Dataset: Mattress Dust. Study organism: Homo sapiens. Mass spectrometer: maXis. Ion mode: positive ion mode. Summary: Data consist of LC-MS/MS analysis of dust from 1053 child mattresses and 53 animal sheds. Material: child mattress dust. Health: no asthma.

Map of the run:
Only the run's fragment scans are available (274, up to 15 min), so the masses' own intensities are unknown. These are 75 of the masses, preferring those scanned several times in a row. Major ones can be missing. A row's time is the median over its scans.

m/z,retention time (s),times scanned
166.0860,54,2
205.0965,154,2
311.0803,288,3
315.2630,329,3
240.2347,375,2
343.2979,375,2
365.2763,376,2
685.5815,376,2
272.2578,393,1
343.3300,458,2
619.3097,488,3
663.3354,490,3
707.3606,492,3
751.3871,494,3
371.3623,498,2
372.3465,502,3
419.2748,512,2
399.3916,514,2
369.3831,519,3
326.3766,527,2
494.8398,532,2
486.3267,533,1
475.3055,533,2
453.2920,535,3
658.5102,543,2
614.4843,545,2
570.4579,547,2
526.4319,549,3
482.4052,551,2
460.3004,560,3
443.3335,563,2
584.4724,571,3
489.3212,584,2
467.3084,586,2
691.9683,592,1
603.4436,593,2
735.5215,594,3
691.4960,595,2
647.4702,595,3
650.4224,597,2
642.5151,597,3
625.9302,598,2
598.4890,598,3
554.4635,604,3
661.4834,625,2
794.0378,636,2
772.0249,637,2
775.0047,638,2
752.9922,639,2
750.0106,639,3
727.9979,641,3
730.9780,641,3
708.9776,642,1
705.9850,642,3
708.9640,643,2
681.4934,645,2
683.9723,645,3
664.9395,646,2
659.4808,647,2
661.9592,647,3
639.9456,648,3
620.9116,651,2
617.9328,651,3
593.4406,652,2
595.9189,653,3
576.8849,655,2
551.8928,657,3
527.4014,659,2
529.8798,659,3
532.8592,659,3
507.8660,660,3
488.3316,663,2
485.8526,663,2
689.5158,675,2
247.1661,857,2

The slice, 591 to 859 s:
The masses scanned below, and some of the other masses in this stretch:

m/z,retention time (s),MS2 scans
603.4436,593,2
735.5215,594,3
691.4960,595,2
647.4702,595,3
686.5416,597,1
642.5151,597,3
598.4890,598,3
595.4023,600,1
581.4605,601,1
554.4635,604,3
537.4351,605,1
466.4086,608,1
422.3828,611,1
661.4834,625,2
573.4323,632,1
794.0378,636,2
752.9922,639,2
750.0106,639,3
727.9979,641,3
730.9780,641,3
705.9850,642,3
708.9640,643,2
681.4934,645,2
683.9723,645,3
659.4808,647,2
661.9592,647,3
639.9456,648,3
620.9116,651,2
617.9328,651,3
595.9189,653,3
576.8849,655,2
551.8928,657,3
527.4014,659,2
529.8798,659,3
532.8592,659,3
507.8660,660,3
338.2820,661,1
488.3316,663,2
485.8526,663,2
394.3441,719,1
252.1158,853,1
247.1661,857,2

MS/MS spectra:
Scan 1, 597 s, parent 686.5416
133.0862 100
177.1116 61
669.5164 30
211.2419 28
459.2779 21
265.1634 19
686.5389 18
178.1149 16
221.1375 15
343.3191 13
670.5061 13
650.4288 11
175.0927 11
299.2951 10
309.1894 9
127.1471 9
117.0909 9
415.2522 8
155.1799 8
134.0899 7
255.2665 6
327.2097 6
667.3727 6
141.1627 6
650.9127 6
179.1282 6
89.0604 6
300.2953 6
Likely formula C35H72O11 ([M+NH4]+, ion C35H76NO11+). A better scan would help confirm this.
Peak formulas, by exact mass:
89.0604 C4H9O2+
117.0909 C6H13O2+
127.1471 C9H19+
141.1627 C10H21+
155.1799 C11H23+
179.1282 C8H19O4+
211.2419 C15H31+
255.2665 C17H35O+
265.1634 C12H25O6+
299.2951 C19H39O2+
309.1894 C14H29O7+
343.3191 C21H43O3+
415.2522 C18H39O10+
459.2779 C20H43O11+
669.5164 C35H73O11+
670.5061 C34H72NO11+
686.5389 C35H76NO11+ precursor
Candidates for C35H72O11 [M+NH4]+, with the chance of each:
CCCCCCCCCCCCCCCOCCOCCOCCOCCOCCOCCOCCOCCOCCOCCO (33%)
other (67%)

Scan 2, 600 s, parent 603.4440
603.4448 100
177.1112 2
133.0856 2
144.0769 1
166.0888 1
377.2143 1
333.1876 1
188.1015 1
Likely formula C31H64O9 ([M+Na]+, ion C31H64NaO9+).
Candidates for C31H64O9 [M+Na]+, with the chance of each:
CCCCCCCCCCCCCCCOCCOCCOCCOCCOCCOCCOCCOCCO (28%)
CCCCCCCCCCCCCOCCOCCOCCOCCOCCOCCOCCOCCOCC (16%)
CCCCCCCCCCCCOCC(C)OCC(C)OCC(C)OCCOCCOCCOCCOCCO (4%)
other (52%)

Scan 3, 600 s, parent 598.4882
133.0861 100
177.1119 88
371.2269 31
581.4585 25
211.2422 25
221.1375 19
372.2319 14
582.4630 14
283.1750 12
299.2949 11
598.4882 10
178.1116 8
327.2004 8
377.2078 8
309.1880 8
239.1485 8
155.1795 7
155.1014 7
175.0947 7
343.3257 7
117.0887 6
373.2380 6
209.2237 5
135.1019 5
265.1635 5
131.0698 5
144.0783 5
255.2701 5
[M+NH4]+ of C31H64O9; a weak lead is CCCCCCCCCCCCCCCOCCOCCOCCOCCOCCOCCOCCOCCO or something close to it.
Peak formulas, by exact mass:
131.0698 C6H11O3+
135.1019 C6H15O3+
155.1795 C11H23+
175.0947 C8H15O4+
211.2422 C15H31+
239.1485 C10H23O6+
255.2701 C17H35O+
265.1635 C12H25O6+
283.1750 C12H27O7+
299.2949 C19H39O2+
327.2004 C14H31O8+
371.2269 C16H35O9+
581.4585 C31H65O9+
582.4630 C30H64NO9+
598.4882 C31H68NO9+ precursor
Candidates for C31H64O9 [M+NH4]+, with the chance of each:
CCCCCCCCCCCCCCCOCCOCCOCCOCCOCCOCCOCCOCCO (41%)
other (59%)

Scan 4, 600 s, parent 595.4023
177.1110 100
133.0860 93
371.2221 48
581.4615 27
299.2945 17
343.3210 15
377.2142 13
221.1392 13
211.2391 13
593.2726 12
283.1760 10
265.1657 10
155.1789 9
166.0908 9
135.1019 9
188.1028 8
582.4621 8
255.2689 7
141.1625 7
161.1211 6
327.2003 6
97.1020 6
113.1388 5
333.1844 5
Fragments with one fitting formula: 155.1789 C11H23+, 141.1625 C10H21+, 97.1020 C7H13+.

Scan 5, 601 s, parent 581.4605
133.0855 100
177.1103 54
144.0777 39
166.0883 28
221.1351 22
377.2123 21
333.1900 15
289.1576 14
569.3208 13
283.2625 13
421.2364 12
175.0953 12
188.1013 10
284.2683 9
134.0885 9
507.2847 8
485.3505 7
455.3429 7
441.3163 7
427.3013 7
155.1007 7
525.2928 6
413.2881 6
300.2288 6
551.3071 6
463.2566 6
Elutes with scan 3, and the two masses fit one molecule, C31H64O9, as [M+NH4]+ there and [M+H]+ here. The ion is then C31H65O9+.
Peak formulas, by exact mass:
175.0953 C8H15O4+
283.2625 C18H35O2+
Candidates for C31H64O9 [M+H]+, with the chance of each:
CCCCCCCCCCCCCCCOCCOCCOCCOCCOCCOCCOCCOCCO (49%)
other (51%)

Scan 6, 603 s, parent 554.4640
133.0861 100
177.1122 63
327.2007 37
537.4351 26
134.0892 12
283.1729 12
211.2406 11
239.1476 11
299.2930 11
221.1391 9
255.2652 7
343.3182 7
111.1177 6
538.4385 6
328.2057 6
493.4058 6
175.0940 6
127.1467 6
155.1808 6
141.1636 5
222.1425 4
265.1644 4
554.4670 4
[M+NH4]+ of C29H60O8; a weak lead is CCCCCCCCCCCCCCCOCCOCCOCCOCCOCCOCCOCCO or something close to it.
Peak formulas, by exact mass:
111.1177 C8H15+
127.1467 C9H19+
141.1636 C10H21+
155.1808 C11H23+
211.2406 C15H31+
239.1476 C10H23O6+
255.2652 C17H35O+
265.1644 C12H25O6+
283.1729 C12H27O7+
299.2930 C19H39O2+
327.2007 C14H31O8+
493.4058 C27H57O7+
537.4351 C29H61O8+
554.4670 C29H64NO8+ precursor

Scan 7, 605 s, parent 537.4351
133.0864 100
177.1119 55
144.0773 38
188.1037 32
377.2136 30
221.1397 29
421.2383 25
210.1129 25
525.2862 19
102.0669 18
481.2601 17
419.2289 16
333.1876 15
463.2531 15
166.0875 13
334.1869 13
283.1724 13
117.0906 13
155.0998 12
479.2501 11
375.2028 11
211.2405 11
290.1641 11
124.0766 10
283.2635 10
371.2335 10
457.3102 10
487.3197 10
Elutes with scan 6, and together they fit one molecule, C29H60O8, as [M+NH4]+ there and [M+H]+ here. The ion is then C29H61O8+.
Peak formulas, by exact mass:
117.0906 C6H13O2+
211.2405 C15H31+
283.2635 C18H35O2+
Candidates for C29H60O8 [M+H]+, with the chance of each:
CCCCCCCCCCCCCCCOCCOCCOCCOCCOCCOCCOCCO (44%)
CC(C)CCCC(C)CCCC(C)CCOCCOCCOCCOCCOCCOCCOCCO (3%)
CCCCCCCCCCCCCOCC(C)OCC(C)OCCOCCOCCOCCOCCO (3%)
other (50%)

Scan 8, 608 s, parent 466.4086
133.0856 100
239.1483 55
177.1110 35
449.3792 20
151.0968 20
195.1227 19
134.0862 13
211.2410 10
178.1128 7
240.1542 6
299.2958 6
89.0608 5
[M+NH4]+ of C25H52O6; a weak lead is CCCCCCCCCCCCCCCOCCOCCOCCOCCOCCO or something close to it.
Peak formulas, by exact mass:
151.0968 C6H15O4+
195.1227 C8H19O5+
211.2410 C15H31+
239.1483 C10H23O6+
449.3792 C25H53O6+

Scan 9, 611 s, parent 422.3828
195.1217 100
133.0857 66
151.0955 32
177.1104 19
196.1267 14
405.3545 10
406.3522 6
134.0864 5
[M+NH4]+ of C23H48O5; a weak lead is 2-[2-[2-(2-pentadecoxyethoxy)ethoxy]ethoxy]ethanol, CCCCCCCCCCCCCCCOCCOCCOCCOCCO or something close to it.
Peak formulas, by exact mass:
151.0955 C6H15O4+
195.1217 C8H19O5+
405.3545 C23H49O5+
406.3522 C22H48NO5+

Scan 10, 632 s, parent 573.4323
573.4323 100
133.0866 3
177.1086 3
[M+Na]+ of C30H62O8; a weak lead is CCCCCCCCCCCCCCCCOCCOCCOCCOCCOCCOCCOCCO or something close to it. A better scan would help confirm this.

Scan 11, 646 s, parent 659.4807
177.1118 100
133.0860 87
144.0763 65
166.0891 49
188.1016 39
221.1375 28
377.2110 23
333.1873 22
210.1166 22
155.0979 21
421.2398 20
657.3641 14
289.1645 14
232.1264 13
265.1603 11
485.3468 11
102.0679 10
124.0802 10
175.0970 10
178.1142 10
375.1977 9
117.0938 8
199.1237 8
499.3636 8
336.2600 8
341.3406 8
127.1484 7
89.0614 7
Fragments with one fitting formula: 127.1484 C9H19+, 89.0614 C4H9O2+.

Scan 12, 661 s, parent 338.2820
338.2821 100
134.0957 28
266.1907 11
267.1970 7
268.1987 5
Likely CC(C)(C)CC(C)(C)c1ccc(Nc2ccc(C(C)(C)C)cc2)cc1 (C24H35N, [M+H]+). Likely class: Benzene and substituted derivatives.
Peak formulas, by exact mass:
134.0957 C9H12N+
266.1907 C19H24N+ from *C(C)(C)c1ccc(Nc2ccc(C(C)(C)C)cc2)cc1
338.2821 C24H36N+ precursor
Candidates for C24H35N [M+H]+, with the chance of each:
CC(C)(C)CC(C)(C)c1ccc(Nc2ccc(C(C)(C)C)cc2)cc1 (74%)
other (26%)

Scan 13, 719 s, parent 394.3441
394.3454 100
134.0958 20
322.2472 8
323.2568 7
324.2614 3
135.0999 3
Likely DODPA, CC(C)(C)CC(C)(C)c1ccc(Nc2ccc(C(C)(C)CC(C)(C)C)cc2)cc1 (C28H43N, [M+H]+).
Peak formulas, by exact mass:
134.0958 C9H12N+
394.3454 C28H44N+ precursor
Candidates for C28H43N [M+H]+, with the chance of each:
DODPA, CC(C)(C)CC(C)(C)c1ccc(Nc2ccc(C(C)(C)CC(C)(C)C)cc2)cc1 (71%)
CCCCCC(C)(C)c1ccc(Nc2ccc(C(C)(C)CCCCC)cc2)cc1 (12%)
CCC(C)(C)C(C)(C)c1ccc(Nc2ccc(C(C)(C)C(C)(C)CC)cc2)cc1 (4%)
other (13%)

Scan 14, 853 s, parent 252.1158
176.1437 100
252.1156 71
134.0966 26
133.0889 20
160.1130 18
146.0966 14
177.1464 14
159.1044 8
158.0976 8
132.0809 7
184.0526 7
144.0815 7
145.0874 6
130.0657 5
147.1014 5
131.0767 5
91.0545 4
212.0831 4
Formula candidates: C12H18N3OS+ 0.36.

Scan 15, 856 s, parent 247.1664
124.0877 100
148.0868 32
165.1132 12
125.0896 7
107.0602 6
Tentative composition C12H19N6+.
Peak formulas, by exact mass:
107.0602 C6H7N2+
124.0877 C6H10N3+
148.0868 C8H10N3+
165.1132 C8H13N4+

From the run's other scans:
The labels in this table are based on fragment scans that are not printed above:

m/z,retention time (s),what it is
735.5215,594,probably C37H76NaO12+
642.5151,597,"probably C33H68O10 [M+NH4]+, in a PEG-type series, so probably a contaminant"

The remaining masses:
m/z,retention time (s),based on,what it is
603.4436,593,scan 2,probably C31H64O9 [M+Na]+
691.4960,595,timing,"probably [M+Na]+ of the molecule that gives 686.5416 (C35H72O11), in a PEG-type series, so probably a contaminant"
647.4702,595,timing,"probably [M+Na]+ of the molecule that gives 642.5151 (C33H68O10), in a PEG-type series, so probably a contaminant"
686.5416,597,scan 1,"probably C35H72O11 [M+NH4]+, in a PEG-type series, so probably a contaminant"
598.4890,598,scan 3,"tentatively CCCCCCCCCCCCCCCOCCOCCOCCOCCOCCOCCOCCOCCO or an isomer, C31H64O9 [M+NH4]+, usually a lab contaminant"
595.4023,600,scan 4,unassigned
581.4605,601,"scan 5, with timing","probably [M+H]+ of the molecule that gives 598.4890 (tentatively CCCCCCCCCCCCCCCOCCOCCOCCOCCOCCOCCOCCOCCO or an isomer), usually a lab contaminant"
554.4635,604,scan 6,"tentatively CCCCCCCCCCCCCCCOCCOCCOCCOCCOCCOCCOCCO or an isomer, C29H60O8 [M+NH4]+, usually a lab contaminant"
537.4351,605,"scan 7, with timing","probably [M+H]+ of the molecule that gives 554.4635 (tentatively CCCCCCCCCCCCCCCOCCOCCOCCOCCOCCOCCOCCO or an isomer), usually a lab contaminant"
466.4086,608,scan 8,"tentatively CCCCCCCCCCCCCCCOCCOCCOCCOCCOCCO or an isomer, C25H52O6 [M+NH4]+, usually a lab contaminant"
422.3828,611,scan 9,"tentatively 2-[2-[2-(2-pentadecoxyethoxy)ethoxy]ethoxy]ethanol or an isomer, C23H48O5 [M+NH4]+, usually a lab contaminant"
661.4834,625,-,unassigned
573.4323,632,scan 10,"tentatively CCCCCCCCCCCCCCCCOCCOCCOCCOCCOCCOCCOCCO or an isomer, C30H62O8 [M+Na]+, usually a lab contaminant"
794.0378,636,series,"probably an ethoxylated polymer, in a series 44.026 Da apart in neutral mass"
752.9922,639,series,"probably an ethoxylated polymer, in a series 44.026 Da apart in neutral mass"
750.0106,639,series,"probably an ethoxylated polymer, in a series 44.026 Da apart in neutral mass"
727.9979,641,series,"probably an ethoxylated polymer, in a series 44.026 Da apart in neutral mass"
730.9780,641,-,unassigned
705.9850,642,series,"probably an ethoxylated polymer, in a series 44.026 Da apart in neutral mass"
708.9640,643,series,"probably an ethoxylated polymer, in a series 44.026 Da apart in neutral mass"
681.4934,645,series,"probably an ethoxylated polymer, in a series 44.026 Da apart in neutral mass"
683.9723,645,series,"probably an ethoxylated polymer, in a series 44.026 Da apart in neutral mass"
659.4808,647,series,"probably an ethoxylated polymer, in a series 44.026 Da apart in neutral mass"
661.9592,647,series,"probably an ethoxylated polymer, in a series 44.026 Da apart in neutral mass"
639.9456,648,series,"probably an ethoxylated polymer, in a series 44.026 Da apart in neutral mass"
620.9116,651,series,"probably an ethoxylated polymer, in a series 44.026 Da apart in neutral mass"
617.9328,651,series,"probably an ethoxylated polymer, in a series 44.026 Da apart in neutral mass"
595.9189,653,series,"probably an ethoxylated polymer, in a series 44.026 Da apart in neutral mass"
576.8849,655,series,"probably an ethoxylated polymer, in a series 44.026 Da apart in neutral mass"
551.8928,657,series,"probably an ethoxylated polymer, in a series 44.026 Da apart in neutral mass"
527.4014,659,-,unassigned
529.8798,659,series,"probably an ethoxylated polymer, in a series 44.026 Da apart in neutral mass"
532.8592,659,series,"probably an ethoxylated polymer, in a series 44.026 Da apart in neutral mass"
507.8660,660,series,"probably an ethoxylated polymer, in a series 44.026 Da apart in neutral mass"
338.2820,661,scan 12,"likely CC(C)(C)CC(C)(C)c1ccc(Nc2ccc(C(C)(C)C)cc2)cc1, C24H35N [M+H]+, usually a lab contaminant"
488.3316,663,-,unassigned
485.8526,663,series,"probably an ethoxylated polymer, in a series 44.026 Da apart in neutral mass"
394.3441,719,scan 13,"likely DODPA, C28H43N [M+H]+, usually a lab contaminant"
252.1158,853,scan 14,unassigned
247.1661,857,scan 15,tentatively C12H19N6+

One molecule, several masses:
- At 597 s, 2 masses probably come from one molecule, C35H72O11, in a PEG-type series, so probably a contaminant: 686.5416 [M+NH4]+ and 691.4960 [M+Na]+.
- At 597 s, 2 masses probably come from one molecule, C33H68O10, in a PEG-type series, so probably a contaminant: 642.5151 [M+NH4]+ and 647.4702 [M+Na]+.
- At 598 s, 2 masses probably come from one molecule, tentatively CCCCCCCCCCCCCCCOCCOCCOCCOCCOCCOCCOCCOCCO or an isomer (C31H64O9), usually a lab contaminant: 598.4890 [M+NH4]+ and 581.4605 [M+H]+.
- At 604 s, 2 masses probably come from one molecule, tentatively CCCCCCCCCCCCCCCOCCOCCOCCOCCOCCOCCOCCO or an isomer (C29H60O8), usually a lab contaminant: 554.4635 [M+NH4]+ and 537.4351 [M+H]+.